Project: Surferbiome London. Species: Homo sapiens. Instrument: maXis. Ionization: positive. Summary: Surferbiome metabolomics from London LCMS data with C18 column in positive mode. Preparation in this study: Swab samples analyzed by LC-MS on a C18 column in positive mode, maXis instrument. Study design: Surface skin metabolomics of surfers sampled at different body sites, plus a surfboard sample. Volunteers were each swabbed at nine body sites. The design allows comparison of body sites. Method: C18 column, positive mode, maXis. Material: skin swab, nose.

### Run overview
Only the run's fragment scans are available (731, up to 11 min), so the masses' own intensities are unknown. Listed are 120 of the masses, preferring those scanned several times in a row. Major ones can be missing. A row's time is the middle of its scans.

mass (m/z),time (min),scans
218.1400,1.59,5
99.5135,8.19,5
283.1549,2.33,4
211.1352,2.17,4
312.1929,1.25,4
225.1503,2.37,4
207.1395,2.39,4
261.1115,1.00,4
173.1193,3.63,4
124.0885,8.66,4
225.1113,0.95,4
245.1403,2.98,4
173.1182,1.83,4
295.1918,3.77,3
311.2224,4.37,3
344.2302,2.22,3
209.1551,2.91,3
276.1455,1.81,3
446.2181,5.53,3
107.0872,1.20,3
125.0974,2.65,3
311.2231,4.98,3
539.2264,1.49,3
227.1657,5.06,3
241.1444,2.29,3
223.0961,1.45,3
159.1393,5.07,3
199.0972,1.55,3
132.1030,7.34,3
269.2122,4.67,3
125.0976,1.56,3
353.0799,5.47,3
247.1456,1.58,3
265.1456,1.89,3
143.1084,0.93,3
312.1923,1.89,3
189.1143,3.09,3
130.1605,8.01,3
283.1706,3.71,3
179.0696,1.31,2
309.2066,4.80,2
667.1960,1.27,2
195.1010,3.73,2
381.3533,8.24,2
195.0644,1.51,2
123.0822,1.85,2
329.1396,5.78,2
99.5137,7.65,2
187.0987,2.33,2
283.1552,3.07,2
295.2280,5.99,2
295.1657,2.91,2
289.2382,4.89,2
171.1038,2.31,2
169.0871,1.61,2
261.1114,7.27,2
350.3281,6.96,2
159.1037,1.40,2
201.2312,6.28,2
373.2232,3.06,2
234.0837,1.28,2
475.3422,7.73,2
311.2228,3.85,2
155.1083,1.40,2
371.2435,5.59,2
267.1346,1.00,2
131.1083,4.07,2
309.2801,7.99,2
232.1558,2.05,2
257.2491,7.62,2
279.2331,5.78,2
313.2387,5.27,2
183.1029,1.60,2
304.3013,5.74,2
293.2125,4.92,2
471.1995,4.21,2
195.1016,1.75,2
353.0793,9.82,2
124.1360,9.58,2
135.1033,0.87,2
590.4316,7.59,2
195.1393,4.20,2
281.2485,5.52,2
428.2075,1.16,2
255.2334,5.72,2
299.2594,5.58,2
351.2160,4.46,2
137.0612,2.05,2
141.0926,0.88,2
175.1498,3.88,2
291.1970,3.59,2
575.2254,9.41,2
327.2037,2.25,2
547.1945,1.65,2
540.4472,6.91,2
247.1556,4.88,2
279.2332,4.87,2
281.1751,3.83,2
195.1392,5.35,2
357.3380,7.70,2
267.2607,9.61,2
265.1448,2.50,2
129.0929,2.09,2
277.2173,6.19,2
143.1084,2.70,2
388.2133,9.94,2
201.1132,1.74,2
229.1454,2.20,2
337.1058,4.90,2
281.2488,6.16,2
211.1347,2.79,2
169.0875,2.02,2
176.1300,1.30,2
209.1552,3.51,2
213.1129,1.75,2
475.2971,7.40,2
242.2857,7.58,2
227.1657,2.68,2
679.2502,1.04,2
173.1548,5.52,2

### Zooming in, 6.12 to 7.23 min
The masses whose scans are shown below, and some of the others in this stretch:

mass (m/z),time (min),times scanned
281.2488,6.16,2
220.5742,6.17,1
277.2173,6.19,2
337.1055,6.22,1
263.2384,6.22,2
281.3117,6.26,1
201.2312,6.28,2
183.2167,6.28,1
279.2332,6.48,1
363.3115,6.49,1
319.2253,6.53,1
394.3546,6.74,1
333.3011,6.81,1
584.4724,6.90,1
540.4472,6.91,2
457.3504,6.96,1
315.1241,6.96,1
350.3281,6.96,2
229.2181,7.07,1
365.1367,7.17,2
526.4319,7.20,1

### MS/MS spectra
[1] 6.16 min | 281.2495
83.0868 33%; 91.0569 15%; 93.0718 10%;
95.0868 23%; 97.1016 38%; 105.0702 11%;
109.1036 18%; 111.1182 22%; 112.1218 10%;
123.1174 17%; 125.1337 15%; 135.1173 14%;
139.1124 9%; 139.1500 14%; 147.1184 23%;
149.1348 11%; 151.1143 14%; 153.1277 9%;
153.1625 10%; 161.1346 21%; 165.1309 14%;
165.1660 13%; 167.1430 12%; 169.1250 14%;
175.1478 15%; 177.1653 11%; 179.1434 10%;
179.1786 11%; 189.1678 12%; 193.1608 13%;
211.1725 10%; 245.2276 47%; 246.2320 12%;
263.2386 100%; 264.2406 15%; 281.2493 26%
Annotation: Best ion formula, uncertain: C18H33O2+. A better scan would help confirm this.

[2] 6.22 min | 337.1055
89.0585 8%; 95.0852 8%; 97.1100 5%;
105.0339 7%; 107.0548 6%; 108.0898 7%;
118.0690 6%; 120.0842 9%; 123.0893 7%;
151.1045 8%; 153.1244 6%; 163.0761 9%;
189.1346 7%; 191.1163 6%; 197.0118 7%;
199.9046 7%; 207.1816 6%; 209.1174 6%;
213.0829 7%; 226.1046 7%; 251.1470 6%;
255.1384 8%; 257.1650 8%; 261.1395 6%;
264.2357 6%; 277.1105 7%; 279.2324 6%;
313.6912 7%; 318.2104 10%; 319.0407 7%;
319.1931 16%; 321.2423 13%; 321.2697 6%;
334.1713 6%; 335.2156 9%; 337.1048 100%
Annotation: The ion is C18H18NaO5+. This ion alone may not settle the call.

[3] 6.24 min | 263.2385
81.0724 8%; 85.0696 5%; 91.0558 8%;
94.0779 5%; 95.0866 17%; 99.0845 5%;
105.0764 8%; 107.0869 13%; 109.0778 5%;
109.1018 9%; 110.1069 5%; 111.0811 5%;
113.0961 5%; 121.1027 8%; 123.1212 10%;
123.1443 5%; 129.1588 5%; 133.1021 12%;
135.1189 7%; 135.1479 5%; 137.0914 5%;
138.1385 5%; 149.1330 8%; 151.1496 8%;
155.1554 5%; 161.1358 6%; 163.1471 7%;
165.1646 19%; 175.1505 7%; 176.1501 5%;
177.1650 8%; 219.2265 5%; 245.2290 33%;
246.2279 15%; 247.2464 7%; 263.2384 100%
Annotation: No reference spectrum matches. Formula: undetermined. Low-mass fragments fit 113.0961 C7H13O+.

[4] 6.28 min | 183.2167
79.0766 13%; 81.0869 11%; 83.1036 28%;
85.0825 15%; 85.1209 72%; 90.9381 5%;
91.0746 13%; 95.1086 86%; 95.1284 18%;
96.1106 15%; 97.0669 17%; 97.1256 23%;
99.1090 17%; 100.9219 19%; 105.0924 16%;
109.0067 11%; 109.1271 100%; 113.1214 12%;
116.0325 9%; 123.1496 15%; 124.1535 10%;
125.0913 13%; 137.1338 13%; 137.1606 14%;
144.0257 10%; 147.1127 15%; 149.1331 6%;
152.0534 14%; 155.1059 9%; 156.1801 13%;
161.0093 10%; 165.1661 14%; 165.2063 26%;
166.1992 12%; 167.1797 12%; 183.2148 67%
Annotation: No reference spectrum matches. Formula: undetermined. Losses from the precursor: H2O to 165.2063.

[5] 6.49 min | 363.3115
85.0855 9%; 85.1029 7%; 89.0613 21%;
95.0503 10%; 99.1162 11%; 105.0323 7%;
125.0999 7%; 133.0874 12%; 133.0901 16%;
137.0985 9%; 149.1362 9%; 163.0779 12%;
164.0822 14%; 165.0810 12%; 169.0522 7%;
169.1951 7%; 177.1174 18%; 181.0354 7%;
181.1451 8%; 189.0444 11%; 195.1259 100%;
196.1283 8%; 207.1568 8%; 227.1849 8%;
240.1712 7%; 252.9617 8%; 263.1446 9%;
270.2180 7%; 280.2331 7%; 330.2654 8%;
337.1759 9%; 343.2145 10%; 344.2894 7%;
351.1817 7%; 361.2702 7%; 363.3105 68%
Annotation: Best ion formula, uncertain: C20H43O5+. Much of the strong signal is not assigned to this ion.

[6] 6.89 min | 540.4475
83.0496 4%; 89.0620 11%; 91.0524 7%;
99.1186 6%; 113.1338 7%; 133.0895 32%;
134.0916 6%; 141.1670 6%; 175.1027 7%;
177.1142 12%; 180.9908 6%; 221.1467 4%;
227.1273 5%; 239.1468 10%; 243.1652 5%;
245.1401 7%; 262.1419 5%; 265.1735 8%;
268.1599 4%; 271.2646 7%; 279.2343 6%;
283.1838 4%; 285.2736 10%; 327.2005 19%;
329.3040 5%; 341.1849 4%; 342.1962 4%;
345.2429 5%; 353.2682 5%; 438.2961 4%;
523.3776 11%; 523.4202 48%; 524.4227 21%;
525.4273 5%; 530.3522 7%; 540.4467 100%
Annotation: Best ion formula, uncertain: C28H62NO8+.

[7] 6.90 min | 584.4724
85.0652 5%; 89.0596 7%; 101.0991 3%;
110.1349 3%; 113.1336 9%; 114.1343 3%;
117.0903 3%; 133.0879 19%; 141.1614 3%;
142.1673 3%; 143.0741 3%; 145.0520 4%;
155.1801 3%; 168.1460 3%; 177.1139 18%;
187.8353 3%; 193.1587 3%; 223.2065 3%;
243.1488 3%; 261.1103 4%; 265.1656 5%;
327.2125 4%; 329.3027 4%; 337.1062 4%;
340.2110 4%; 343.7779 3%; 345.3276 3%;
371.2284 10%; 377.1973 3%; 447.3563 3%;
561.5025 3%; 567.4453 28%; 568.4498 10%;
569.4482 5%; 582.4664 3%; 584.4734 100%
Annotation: Best ion formula, uncertain: C30H66NO9+.

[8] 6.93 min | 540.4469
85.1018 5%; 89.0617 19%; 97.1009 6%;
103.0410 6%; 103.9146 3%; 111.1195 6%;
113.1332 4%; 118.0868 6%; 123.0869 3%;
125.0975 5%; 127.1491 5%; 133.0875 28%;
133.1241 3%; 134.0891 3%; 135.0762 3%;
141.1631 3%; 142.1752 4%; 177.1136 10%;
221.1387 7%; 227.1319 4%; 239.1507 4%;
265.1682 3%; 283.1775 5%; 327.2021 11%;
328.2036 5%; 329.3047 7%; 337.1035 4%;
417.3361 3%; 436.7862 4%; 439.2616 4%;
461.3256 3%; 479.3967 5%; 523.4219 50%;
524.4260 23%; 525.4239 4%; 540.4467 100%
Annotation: Best ion formula, uncertain: C28H62NO8+. A better scan would help confirm this.

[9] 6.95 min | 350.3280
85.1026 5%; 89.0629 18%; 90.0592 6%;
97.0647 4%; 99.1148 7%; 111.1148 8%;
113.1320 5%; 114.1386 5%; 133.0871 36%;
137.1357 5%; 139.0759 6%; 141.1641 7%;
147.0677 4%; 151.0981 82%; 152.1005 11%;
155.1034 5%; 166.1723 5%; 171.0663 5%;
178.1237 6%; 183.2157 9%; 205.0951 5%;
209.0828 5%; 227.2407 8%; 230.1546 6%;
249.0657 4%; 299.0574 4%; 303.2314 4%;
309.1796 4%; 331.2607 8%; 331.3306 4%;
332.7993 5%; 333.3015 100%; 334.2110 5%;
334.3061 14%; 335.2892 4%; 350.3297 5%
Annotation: Best ion formula, uncertain: C19H44NO4+. A better scan would help confirm this.

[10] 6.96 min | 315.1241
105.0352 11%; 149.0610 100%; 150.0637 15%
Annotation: The ion is C18H19O5+. A better scan would help confirm this.

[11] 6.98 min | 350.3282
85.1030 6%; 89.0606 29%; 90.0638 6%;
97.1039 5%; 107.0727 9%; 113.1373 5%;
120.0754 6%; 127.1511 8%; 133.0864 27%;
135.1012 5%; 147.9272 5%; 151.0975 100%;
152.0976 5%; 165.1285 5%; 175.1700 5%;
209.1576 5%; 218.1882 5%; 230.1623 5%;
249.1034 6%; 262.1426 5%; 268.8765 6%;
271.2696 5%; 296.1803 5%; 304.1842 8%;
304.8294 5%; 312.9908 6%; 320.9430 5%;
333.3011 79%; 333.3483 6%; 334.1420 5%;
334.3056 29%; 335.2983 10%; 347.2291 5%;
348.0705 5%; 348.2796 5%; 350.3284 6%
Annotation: Best ion formula, uncertain: C19H44NO4+. A better scan would help confirm this.

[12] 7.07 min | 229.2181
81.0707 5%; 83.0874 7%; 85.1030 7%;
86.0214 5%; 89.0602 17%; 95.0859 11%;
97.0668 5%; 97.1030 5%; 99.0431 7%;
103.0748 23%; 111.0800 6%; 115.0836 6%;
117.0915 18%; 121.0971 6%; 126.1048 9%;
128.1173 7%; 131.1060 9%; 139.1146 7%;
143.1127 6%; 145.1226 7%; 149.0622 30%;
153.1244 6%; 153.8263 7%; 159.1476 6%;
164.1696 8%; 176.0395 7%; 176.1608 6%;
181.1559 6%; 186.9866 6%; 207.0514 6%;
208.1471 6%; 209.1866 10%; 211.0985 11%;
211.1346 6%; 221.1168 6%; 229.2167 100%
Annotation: The ion is C14H29O2+. A better scan would help confirm this.

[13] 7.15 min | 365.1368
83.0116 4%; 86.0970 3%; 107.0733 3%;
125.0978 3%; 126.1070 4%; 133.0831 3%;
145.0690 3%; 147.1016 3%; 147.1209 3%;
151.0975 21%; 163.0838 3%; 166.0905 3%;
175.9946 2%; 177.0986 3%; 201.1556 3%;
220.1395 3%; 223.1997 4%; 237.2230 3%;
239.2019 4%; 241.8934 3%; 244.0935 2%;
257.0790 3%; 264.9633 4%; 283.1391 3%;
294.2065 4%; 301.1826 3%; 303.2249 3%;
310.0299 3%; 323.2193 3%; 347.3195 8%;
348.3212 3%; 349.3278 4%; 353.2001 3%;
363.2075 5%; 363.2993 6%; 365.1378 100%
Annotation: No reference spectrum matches. Formula: undetermined. Low-mass fragments fit 147.1016 C7H15O3+, 86.0970 C5H12N+, 83.0116 C4H3O2+.

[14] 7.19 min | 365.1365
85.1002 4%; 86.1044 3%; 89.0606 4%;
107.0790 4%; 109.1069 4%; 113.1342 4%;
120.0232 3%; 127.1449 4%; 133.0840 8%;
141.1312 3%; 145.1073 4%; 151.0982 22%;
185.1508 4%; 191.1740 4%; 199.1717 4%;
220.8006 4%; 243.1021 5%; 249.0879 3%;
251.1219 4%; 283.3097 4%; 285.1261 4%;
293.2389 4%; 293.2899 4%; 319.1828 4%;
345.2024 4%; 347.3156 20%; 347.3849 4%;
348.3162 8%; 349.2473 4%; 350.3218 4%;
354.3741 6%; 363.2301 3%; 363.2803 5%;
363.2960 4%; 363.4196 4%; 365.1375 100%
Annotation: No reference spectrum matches. Formula: undetermined. Low-mass fragments fit 145.1073 C5H13N4O+, 85.1002 C6H13+.

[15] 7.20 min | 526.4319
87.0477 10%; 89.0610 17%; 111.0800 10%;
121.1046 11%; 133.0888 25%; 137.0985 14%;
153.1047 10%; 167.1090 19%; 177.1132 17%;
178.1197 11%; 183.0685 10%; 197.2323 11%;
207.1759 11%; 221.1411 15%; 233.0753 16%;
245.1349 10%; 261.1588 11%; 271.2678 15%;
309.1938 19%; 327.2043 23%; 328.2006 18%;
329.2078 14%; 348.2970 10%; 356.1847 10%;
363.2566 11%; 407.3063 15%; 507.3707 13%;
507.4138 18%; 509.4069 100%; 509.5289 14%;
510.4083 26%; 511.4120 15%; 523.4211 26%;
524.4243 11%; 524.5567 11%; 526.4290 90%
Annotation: Best ion formula, uncertain: C27H60NO8+. A better scan would help confirm this.

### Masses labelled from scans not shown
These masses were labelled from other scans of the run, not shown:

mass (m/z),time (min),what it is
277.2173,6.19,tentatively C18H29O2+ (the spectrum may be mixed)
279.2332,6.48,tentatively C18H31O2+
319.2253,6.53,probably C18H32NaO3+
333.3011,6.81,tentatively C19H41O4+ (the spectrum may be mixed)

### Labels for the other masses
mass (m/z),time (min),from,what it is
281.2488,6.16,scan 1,tentatively C18H33O2+
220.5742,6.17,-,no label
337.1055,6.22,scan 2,probably C18H18NaO5+
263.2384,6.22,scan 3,no label
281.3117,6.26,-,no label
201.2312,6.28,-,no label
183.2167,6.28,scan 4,no label
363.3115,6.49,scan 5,tentatively C20H43O5+ (the spectrum may be mixed)
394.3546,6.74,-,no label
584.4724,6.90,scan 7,tentatively C30H66NO9+
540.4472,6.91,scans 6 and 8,tentatively C28H62NO8+
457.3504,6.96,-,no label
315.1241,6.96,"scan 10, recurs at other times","probably C18H19O5+ (perhaps background, or a peak's tail)"
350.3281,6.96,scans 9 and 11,tentatively C19H44NO4+
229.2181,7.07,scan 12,probably C14H29O2+
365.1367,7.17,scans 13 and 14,no label
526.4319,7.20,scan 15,tentatively C27H60NO8+